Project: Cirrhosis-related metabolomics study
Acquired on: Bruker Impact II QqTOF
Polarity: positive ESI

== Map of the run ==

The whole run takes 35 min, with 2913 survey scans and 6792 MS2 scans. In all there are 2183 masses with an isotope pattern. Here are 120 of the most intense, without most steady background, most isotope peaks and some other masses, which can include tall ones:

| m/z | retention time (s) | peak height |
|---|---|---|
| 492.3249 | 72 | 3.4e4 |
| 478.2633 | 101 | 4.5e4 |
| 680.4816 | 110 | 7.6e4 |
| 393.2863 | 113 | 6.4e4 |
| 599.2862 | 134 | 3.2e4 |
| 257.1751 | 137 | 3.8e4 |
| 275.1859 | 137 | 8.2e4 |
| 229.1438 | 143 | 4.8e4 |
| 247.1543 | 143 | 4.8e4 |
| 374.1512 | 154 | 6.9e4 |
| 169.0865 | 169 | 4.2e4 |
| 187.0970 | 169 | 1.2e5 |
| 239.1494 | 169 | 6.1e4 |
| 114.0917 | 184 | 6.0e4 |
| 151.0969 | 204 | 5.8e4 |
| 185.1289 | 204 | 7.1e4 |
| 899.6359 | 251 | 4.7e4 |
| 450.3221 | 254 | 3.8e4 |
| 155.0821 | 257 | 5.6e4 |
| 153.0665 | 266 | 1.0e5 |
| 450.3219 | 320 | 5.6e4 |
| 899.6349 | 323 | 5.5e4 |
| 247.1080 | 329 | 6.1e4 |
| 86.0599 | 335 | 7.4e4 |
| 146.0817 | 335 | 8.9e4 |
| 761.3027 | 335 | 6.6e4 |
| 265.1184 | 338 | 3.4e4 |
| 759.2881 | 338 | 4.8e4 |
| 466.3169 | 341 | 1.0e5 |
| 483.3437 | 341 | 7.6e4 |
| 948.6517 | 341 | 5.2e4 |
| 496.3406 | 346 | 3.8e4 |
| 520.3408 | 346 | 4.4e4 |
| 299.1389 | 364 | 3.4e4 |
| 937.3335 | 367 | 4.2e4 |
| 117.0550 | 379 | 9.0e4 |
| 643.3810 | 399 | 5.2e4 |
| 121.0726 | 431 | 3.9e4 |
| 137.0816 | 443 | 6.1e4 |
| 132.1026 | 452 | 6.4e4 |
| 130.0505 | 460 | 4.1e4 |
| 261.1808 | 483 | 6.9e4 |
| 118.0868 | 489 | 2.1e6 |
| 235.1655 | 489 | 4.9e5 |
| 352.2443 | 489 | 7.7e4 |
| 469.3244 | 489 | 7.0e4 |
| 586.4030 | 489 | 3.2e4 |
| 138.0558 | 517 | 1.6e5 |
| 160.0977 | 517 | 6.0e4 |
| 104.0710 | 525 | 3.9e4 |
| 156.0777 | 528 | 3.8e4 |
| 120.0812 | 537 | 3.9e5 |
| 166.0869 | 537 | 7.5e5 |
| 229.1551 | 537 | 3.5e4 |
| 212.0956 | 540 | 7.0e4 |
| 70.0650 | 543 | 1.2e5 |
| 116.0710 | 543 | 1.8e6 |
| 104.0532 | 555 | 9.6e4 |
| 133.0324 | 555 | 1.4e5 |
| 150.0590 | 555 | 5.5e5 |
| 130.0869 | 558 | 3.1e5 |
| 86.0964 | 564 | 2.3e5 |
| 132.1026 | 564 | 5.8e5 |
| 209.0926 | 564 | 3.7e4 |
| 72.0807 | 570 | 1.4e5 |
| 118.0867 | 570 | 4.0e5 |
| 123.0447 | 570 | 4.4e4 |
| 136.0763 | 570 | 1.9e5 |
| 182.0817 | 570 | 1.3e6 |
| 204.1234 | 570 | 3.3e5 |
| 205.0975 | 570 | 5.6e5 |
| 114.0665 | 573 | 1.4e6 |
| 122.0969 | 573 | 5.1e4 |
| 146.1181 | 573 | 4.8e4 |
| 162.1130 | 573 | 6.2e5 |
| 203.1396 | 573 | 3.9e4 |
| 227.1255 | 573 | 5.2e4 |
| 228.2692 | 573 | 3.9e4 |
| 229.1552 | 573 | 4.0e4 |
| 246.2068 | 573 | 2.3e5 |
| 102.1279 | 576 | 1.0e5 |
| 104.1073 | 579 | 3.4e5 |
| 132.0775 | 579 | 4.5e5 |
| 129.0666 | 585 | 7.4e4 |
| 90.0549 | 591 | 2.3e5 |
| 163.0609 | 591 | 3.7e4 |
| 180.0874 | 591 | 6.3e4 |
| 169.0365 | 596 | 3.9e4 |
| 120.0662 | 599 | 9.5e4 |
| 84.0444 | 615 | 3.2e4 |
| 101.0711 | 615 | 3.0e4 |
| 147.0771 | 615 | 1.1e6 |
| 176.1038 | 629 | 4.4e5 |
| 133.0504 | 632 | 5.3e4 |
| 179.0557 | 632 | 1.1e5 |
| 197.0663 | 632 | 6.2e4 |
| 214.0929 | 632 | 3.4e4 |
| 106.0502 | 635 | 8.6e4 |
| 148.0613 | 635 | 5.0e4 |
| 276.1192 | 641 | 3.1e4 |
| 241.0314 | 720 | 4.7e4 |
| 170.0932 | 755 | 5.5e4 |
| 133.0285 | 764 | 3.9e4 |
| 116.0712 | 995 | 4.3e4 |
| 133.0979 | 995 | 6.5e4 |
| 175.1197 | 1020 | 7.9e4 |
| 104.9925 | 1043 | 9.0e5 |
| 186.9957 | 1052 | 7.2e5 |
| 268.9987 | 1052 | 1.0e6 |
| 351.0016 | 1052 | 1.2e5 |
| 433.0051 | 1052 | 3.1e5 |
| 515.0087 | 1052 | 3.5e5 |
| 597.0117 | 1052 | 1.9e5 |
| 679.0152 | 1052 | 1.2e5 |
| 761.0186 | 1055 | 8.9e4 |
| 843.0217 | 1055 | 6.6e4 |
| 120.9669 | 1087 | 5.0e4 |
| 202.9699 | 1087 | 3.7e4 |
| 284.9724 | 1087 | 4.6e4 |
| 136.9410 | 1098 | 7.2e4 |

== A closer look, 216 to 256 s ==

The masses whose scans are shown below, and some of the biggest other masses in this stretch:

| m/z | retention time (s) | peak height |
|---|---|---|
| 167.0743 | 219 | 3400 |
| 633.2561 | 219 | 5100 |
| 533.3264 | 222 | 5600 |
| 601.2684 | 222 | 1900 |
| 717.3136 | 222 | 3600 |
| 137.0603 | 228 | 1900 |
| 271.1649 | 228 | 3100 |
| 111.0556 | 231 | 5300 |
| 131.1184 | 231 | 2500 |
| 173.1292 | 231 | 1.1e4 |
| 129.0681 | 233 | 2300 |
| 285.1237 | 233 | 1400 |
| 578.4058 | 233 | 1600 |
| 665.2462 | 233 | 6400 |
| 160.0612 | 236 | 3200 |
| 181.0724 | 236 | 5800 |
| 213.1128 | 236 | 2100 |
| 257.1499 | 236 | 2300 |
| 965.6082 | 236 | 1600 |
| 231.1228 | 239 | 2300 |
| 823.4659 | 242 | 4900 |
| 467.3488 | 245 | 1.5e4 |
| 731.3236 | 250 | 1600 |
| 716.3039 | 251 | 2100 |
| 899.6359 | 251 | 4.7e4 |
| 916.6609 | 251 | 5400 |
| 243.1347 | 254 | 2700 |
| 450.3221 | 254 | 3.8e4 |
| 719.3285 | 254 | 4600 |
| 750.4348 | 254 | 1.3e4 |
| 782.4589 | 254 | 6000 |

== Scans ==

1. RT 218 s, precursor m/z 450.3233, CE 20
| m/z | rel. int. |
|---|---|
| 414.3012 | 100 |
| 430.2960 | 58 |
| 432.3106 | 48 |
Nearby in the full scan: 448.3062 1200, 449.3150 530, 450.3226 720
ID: [M+H]+ of C26H43NO5; probably glycodeoxycholic acid, CC(CCC(=O)NCC(=O)O)C1CCC2C3CCC4CC(O)CCC4(C)C3CC(O)C12C or a near isomer. (p = 0.81). Class: Steroids and steroid derivatives.
Possible structures for C26H43NO5 [M+H]+ (probability):
  glycodeoxycholic acid, CC(CCC(=O)NCC(=O)O)C1CCC2C3CCC4CC(O)CCC4(C)C3CC(O)C12C, p=44%
  Glycoursodeoxycholic acid, CC(CCC(=O)NCC(=O)O)C1CCC2C3C(O)CC4CC(O)CCC4(C)C3CCC12C, p=4%
  Glycohyodeoxycholic acid, CC(CCC(=O)NCC(=O)O)C1CCC2C3CC(O)C4CC(O)CCC4(C)C3CCC12C, p=3%
  none of these, p=49%
Fragment ions:
  414.3012 = C26H40NO3+ (2 H2O lost)
  432.3106 = C26H42NO4+ (H2O lost)

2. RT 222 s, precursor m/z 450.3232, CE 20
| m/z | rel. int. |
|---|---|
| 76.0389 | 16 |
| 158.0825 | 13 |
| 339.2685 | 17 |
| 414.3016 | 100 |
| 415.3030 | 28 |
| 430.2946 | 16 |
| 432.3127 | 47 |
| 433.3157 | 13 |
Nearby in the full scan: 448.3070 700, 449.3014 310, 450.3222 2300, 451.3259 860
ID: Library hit: Glycoursodeoxycholic acid; C26H43NO5; [M+H]+; CC(CCC(=O)NCC(=O)O)C1CCC2C3C(O)CC4CC(O)CCC4(C)C3CCC12C. The spectrum does not separate it from Glycohyodeoxycholic acid (CC(CCC(=O)NCC(=O)O)C1CCC2C3CC(O)C4CC(O)CCC4(C)C3CCC12C). Class: Lipids and lipid-like molecules > Steroids and steroid derivatives.
Fragment ions:
  76.0389 = C2H6NO2+
  158.0825 = C7H12NO3+
  339.2685 = C24H35O+
  414.3016 = C26H40NO3+ (2 H2O lost)
  432.3127 = C26H42NO4+ (H2O lost)

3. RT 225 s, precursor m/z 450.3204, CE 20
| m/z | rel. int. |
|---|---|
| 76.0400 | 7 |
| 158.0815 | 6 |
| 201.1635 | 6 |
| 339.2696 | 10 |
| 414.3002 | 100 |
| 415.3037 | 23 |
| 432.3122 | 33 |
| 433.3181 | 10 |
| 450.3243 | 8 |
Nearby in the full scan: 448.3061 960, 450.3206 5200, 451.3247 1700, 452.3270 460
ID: Neutral formula C26H43NO5 ([M+H]+); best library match Glycoursodeoxycholic acid, SMILES CC(CCC(=O)NCC(=O)O)C1CCC2C3C(O)CC4CC(O)CCC4(C)C3CCC12C. Could also be Glycohyodeoxycholic acid (CC(CCC(=O)NCC(=O)O)C1CCC2C3CC(O)C4CC(O)CCC4(C)C3CCC12C).
Fragment ions:
  76.0400 = C2H6NO2+
  158.0815 = C7H12NO3+
  201.1635 = C15H21+
  339.2696 = C24H35O+
  414.3002 = C26H40NO3+ (2 H2O lost)
  432.3122 = C26H42NO4+ (H2O lost)
  450.3243 = precursor

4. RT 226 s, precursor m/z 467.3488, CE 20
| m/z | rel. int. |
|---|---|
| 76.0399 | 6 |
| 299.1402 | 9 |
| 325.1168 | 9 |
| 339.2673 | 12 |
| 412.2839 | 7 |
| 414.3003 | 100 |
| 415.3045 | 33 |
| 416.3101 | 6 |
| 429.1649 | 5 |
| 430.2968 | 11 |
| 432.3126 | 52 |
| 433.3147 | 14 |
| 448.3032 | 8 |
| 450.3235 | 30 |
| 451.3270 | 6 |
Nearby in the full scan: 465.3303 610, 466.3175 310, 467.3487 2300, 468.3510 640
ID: C26H47N2O5+; most likely C26H43NO5 as [M+NH4]+. No structure assigned. (p = 0.95). Class: Steroids and steroid derivatives.
Possible structures for C26H43NO5 [M+NH4]+ (probability):
  Glycohyodeoxycholic acid, CC(CCC(=O)NCC(=O)O)C1CCC2C3CC(O)C4CC(O)CCC4(C)C3CCC12C, p=24%
  glycodeoxycholic acid, CC(CCC(=O)NCC(=O)O)C1CCC2C3CCC4CC(O)CCC4(C)C3CC(O)C12C, p=23%
  none of these, p=53%
Fragment ions:
  76.0399 = C2H6NO2+
  414.3003 = C26H40NO3+ (2 H2O + NH3 lost)
  432.3126 = C26H42NO4+ (H2O + NH3 lost)
  450.3235 = C26H44NO5+ (NH3 lost)

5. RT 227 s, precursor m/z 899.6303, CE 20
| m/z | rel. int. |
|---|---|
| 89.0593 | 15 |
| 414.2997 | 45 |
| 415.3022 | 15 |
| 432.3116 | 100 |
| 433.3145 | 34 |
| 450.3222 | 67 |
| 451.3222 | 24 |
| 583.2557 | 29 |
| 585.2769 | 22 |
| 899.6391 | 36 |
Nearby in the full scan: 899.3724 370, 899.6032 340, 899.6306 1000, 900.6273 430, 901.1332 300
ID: Appears at about the same time as scan 1, and together they fit one molecule, C26H43NO5, as [M+H]+ there and [2M+H]+ here. The ion is then C52H87N2O10+.
Fragment ions:
  414.2997 = C26H40NO3+
  432.3116 = C26H42NO4+
  450.3222 = C26H44NO5+
  899.6391 = precursor

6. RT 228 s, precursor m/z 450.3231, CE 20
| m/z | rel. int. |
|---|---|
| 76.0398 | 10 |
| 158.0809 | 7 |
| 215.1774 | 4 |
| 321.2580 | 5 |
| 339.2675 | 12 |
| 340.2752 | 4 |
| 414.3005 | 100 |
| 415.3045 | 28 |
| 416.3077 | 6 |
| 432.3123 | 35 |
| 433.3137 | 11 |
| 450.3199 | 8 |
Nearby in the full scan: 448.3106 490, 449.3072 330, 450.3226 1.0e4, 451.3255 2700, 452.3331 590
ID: [M+H]+ of Glycoursodeoxycholic acid (C26H43NO5); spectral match. CC(CCC(=O)NCC(=O)O)C1CCC2C3C(O)CC4CC(O)CCC4(C)C3CCC12C Could also be Glycohyodeoxycholic acid (CC(CCC(=O)NCC(=O)O)C1CCC2C3CC(O)C4CC(O)CCC4(C)C3CCC12C). Compound class: Lipids and lipid-like molecules / Steroids and steroid derivatives.
Fragment ions:
  76.0398 = C2H6NO2+
  158.0809 = C7H12NO3+
  321.2580 = C24H33+
  339.2675 = C24H35O+
  414.3005 = C26H40NO3+ (2 H2O lost)
  432.3123 = C26H42NO4+ (H2O lost)
  450.3199 = precursor

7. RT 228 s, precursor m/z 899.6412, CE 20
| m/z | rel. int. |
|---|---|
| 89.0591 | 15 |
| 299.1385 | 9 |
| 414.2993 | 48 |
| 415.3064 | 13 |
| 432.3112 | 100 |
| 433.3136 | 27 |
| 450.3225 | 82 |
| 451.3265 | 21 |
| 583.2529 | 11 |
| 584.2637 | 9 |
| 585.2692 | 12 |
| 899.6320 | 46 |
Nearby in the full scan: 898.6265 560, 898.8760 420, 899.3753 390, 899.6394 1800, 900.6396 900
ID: Elutes with scan 1, and the two masses fit one molecule, C26H43NO5, as [M+H]+ there and [2M+H]+ here. The ion is then C52H87N2O10+.
Fragment ions:
  299.1385 = C17H19N2O3+
  415.3064 = C23H43O6+
  432.3112 = C26H42NO4+
  450.3225 = C26H44NO5+
  899.6320 = precursor

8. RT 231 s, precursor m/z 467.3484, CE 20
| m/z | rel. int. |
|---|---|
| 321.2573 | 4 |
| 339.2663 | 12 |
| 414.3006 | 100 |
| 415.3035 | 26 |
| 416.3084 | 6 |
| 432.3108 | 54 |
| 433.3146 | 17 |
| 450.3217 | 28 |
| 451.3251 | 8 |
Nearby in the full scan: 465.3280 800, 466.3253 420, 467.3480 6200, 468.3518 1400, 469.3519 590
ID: Tentative: Glycoursodeoxycholic acid (C26H43NO5, [M+NH4]+), CC(CCC(=O)NCC(=O)O)C1CCC2C3C(O)CC4CC(O)CCC4(C)C3CCC12C, or a close isomer.
Fragment ions:
  414.3006 = C26H40NO3+ (2 H2O + NH3 lost)
  432.3108 = C26H42NO4+ (H2O + NH3 lost)
  450.3217 = C26H44NO5+ (NH3 lost)

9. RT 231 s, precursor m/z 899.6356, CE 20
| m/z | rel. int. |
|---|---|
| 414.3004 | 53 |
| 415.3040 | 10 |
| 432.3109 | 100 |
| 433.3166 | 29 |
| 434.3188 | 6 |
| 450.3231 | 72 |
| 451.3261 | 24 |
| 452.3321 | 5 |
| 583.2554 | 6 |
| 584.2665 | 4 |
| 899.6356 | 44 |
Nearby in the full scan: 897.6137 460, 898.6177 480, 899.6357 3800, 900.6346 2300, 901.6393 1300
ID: This mass peaks at the same time as that of scan 1, and together they fit one molecule, C26H43NO5, as [M+H]+ there and [2M+H]+ here. So this ion is probably C52H87N2O10+.
Fragment ions:
  414.3004 = C26H40NO3+
  432.3109 = C26H42NO4+
  450.3231 = C26H44NO5+
  899.6356 = precursor

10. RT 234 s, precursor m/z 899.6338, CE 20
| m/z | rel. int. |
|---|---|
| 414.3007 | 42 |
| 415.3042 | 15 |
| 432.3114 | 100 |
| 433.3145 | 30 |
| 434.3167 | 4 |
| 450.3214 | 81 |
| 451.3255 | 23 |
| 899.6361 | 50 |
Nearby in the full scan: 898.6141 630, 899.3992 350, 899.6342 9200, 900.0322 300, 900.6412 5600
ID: This mass peaks at the same time as that of scan 1, and the two masses fit one molecule, C26H43NO5, as [M+H]+ there and [2M+H]+ here. The ion is then C52H87N2O10+.
Fragment ions:
  414.3007 = C26H40NO3+
  432.3114 = C26H42NO4+
  899.6361 = precursor

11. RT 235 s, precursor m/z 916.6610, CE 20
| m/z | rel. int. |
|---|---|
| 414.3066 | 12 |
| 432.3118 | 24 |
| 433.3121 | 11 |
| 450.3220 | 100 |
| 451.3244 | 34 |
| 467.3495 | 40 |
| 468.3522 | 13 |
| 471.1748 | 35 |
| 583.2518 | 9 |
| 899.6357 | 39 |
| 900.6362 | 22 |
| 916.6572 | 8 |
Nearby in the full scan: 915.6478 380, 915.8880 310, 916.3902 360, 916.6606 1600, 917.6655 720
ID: This mass peaks at the same time as that of scan 1, and the two masses fit one molecule, C26H43NO5, as [M+H]+ there and [2M+NH4]+ here. The ion is then C52H90N3O10+.
Fragment ions:
  433.3121 = C30H41O2+
  899.6357 = C52H87N2O10+ (NH3 lost)
  900.6362 = C51H86N3O10+ (CH4 lost)
  916.6572 = precursor

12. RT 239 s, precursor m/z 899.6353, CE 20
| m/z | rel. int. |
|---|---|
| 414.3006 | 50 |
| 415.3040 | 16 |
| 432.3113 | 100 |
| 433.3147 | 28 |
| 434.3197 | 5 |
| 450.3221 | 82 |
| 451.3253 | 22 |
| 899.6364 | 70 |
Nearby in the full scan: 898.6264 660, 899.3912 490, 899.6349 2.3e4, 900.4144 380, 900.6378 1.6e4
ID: This mass peaks at the same time as that of scan 1, and together they fit one molecule, C26H43NO5, as [M+H]+ there and [2M+H]+ here. So this ion is probably C52H87N2O10+.
Fragment ions:
  414.3006 = C26H40NO3+
  432.3113 = C26H42NO4+
  450.3221 = C26H44NO5+

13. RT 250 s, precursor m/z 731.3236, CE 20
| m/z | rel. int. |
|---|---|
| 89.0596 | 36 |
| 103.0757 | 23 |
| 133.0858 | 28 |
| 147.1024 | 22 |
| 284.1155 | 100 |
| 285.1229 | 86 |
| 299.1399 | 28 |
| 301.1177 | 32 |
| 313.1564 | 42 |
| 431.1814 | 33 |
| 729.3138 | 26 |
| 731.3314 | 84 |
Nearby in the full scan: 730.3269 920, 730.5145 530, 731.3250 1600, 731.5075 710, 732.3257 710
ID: Fragments with one fitting formula: 89.0596 C4H9O2+. Possible markers: 89.0596 (polyethylene glycol unit). Ranked ion formulas (unconfirmed): C33H51N2O16+, score 0.16. The spectrum may be mixed.

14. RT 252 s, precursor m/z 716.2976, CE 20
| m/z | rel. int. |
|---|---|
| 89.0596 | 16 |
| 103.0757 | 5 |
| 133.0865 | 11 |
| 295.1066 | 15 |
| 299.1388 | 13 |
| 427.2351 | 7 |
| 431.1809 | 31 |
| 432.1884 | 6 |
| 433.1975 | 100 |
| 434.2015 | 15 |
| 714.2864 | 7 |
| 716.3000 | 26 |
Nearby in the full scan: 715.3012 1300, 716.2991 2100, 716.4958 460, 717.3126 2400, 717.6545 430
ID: Fragments with one fitting formula: 89.0596 C4H9O2+. Possible markers: 89.0596 (polyethylene glycol unit). Ranked ion formulas (unconfirmed): C29H50NO19+, score 0.23.

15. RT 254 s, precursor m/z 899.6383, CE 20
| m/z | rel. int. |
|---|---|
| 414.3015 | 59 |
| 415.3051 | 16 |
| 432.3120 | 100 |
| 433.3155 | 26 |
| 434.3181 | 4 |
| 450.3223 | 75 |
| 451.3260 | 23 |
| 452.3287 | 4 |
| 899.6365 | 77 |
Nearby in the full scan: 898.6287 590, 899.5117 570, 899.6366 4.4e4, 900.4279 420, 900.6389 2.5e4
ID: This mass peaks at the same time as that of scan 1, and the two masses fit one molecule, C26H43NO5, as [M+H]+ there and [2M+H]+ here. The ion is then C52H87N2O10+.
Fragment ions:
  414.3015 = C26H40NO3+
  432.3120 = C26H42NO4+
  450.3223 = C26H44NO5+
  899.6365 = precursor

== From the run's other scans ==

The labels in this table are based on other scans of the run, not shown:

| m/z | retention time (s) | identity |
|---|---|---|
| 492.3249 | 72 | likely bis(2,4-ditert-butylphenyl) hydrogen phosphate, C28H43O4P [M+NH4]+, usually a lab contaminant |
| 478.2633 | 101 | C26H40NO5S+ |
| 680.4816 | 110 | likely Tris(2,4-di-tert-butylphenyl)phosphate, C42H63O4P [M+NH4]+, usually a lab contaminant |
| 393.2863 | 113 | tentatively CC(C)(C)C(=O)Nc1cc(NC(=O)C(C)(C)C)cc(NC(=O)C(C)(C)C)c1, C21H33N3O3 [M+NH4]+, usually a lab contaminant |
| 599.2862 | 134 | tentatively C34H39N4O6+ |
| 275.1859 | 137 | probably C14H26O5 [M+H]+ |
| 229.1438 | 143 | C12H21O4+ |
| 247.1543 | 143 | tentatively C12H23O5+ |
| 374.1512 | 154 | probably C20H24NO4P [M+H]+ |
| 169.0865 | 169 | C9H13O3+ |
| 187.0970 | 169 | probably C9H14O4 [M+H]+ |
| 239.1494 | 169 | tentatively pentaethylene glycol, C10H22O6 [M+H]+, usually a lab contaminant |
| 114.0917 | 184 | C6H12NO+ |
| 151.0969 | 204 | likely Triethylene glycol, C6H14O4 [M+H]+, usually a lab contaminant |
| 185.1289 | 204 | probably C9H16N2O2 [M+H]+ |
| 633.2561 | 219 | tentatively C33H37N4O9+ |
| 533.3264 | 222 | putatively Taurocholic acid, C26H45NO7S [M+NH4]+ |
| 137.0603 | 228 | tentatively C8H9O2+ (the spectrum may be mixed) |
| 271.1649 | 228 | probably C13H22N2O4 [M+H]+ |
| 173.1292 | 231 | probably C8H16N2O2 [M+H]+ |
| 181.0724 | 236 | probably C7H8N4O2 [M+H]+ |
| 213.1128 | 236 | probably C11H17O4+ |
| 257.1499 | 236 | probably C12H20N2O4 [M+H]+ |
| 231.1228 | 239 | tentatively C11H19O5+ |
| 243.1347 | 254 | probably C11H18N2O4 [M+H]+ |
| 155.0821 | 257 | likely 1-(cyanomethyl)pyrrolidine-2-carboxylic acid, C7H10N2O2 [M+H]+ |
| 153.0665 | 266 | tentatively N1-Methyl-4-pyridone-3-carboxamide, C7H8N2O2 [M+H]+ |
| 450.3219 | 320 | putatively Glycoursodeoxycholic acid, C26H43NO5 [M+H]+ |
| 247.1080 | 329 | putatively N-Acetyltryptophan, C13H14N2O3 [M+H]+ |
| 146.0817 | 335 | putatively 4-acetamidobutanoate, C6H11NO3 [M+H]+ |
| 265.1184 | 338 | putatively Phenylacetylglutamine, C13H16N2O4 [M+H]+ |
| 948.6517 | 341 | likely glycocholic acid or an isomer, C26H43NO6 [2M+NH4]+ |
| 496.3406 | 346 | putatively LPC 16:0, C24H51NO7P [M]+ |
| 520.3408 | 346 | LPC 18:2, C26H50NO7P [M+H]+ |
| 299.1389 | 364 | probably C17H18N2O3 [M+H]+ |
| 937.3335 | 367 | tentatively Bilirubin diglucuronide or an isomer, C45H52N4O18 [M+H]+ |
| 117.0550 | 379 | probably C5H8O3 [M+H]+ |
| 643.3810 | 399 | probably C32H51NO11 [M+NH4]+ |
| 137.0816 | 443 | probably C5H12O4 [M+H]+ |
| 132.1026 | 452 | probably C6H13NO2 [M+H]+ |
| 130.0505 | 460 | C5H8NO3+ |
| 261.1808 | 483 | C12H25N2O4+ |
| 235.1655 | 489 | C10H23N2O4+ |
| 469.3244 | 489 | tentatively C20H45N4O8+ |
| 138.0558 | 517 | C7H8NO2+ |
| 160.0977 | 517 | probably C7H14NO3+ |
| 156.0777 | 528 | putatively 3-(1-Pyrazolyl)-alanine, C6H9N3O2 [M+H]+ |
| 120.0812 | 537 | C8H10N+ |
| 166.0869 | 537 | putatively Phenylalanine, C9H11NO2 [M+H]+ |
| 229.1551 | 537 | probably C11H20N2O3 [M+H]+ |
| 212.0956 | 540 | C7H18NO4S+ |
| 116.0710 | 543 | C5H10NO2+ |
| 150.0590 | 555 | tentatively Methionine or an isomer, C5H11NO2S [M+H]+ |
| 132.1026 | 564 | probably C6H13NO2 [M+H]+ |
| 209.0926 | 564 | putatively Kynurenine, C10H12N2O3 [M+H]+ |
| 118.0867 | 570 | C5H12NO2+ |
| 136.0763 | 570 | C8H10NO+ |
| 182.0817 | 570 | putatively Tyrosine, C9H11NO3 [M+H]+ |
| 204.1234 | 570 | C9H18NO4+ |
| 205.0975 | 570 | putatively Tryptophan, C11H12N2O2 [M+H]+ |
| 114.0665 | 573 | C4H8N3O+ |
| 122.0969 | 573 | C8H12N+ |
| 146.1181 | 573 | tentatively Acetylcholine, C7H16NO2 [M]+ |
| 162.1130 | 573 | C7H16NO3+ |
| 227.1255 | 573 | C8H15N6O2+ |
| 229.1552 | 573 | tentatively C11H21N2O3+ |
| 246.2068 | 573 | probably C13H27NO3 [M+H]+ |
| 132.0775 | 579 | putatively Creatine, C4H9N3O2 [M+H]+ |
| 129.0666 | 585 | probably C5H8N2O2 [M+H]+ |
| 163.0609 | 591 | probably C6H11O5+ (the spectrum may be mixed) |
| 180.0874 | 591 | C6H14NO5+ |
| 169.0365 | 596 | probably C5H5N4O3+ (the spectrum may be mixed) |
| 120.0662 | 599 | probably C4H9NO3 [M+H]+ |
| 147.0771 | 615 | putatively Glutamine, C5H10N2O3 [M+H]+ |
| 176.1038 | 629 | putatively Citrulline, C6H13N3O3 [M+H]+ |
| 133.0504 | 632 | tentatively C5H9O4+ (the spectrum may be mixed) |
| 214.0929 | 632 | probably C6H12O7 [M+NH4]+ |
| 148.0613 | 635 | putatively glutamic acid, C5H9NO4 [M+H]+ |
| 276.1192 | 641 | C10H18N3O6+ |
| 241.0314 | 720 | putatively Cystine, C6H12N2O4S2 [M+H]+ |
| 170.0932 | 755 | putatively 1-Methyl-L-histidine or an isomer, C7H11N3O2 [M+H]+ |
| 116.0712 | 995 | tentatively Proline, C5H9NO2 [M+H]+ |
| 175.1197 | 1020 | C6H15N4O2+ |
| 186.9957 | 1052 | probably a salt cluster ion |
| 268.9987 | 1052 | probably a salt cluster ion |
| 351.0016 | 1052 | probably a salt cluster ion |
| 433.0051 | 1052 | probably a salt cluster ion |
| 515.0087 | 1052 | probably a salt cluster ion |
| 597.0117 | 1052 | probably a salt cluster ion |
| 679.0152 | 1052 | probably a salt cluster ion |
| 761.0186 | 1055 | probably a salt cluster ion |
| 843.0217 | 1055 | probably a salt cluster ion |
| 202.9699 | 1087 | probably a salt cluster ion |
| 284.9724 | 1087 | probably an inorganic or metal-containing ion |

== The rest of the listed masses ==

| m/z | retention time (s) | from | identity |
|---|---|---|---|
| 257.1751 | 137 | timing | probably [M+H-H2O]+ of the molecule that gives 275.1859 (C14H26O5) |
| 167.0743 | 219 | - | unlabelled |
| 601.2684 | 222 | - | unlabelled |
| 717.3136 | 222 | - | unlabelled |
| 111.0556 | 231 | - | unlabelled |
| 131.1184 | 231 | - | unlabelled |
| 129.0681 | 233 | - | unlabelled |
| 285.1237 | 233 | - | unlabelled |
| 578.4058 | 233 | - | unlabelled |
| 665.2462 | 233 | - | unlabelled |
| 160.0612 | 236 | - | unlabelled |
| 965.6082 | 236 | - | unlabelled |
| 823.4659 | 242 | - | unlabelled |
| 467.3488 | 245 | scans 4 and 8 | tentatively Glycoursodeoxycholic acid or an isomer, C26H43NO5 [M+NH4]+ |
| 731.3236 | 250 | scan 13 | unlabelled |
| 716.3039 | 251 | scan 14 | unlabelled |
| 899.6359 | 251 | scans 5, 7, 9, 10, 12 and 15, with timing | probably [2M+H]+ of the molecule that gives 450.3221 (likely glycodeoxycholic acid or an isomer) |
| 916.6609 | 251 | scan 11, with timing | probably [2M+NH4]+ of the molecule that gives 450.3221 (likely glycodeoxycholic acid or an isomer) |
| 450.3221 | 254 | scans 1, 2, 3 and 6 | likely glycodeoxycholic acid or an isomer, C26H43NO5 [M+H]+ |
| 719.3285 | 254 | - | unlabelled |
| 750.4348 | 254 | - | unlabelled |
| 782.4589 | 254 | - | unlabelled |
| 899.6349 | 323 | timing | probably [2M+H]+ of the molecule that gives 450.3219 (putatively Glycoursodeoxycholic acid) |
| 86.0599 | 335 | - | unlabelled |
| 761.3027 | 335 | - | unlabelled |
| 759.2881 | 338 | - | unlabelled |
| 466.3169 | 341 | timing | probably [M+H]+ of the molecule that gives 948.6517 (likely glycocholic acid or an isomer) |
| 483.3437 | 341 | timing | probably [M+NH4]+ of the molecule that gives 948.6517 (likely glycocholic acid or an isomer) |
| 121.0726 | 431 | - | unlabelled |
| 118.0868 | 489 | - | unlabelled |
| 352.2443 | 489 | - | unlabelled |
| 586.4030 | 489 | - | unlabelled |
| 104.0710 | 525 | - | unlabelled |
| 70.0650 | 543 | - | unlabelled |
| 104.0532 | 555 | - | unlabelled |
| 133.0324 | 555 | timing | probably [M+H-NH3]+ of the molecule that gives 150.0590 (tentatively Methionine or an isomer) |
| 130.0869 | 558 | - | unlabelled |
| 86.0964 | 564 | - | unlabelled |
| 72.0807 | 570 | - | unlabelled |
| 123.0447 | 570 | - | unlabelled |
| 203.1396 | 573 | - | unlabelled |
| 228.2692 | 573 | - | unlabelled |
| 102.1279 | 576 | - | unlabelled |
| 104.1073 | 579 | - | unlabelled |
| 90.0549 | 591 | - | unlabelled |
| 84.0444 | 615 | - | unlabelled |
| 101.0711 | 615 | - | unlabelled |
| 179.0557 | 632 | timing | probably [M+H-H2O]+ of the molecule that gives 214.0929 (C6H12O7) |
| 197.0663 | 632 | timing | probably [M+H]+ of the molecule that gives 214.0929 (C6H12O7) |
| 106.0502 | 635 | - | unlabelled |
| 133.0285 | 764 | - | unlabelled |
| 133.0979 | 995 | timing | probably [M+NH4]+ of the molecule that gives 116.0712 (tentatively Proline) |
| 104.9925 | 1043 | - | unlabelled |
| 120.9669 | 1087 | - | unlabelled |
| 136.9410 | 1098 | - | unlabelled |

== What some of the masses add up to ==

- At 137 s, 2 masses probably come from one molecule, C14H26O5: 275.1859 [M+H]+ and 257.1751 [M+H-H2O]+.
- At 254 s, 3 masses probably come from one molecule, likely glycodeoxycholic acid or an isomer (C26H43NO5): 450.3221 [M+H]+, 899.6359 [2M+H]+ and 916.6609 [2M+NH4]+.
- At 320 s, 2 masses probably come from one molecule, putatively Glycoursodeoxycholic acid (C26H43NO5): 450.3219 [M+H]+ and 899.6349 [2M+H]+.
- At 341 s, 3 masses probably come from one molecule, likely glycocholic acid or an isomer (C26H43NO6): 948.6517 [2M+NH4]+, 466.3169 [M+H]+ and 483.3437 [M+NH4]+.
- At 555 s, 2 masses probably come from one molecule, tentatively Methionine or an isomer (C5H11NO2S): 150.0590 [M+H]+ and 133.0324 [M+H-NH3]+.
- At 632 s, 3 masses probably come from one molecule, C6H12O7: 214.0929 [M+NH4]+, 197.0663 [M+H]+ and 179.0557 [M+H-H2O]+.
- At 995 s, 2 masses probably come from one molecule, tentatively Proline (C5H9NO2): 116.0712 [M+H]+ and 133.0979 [M+NH4]+.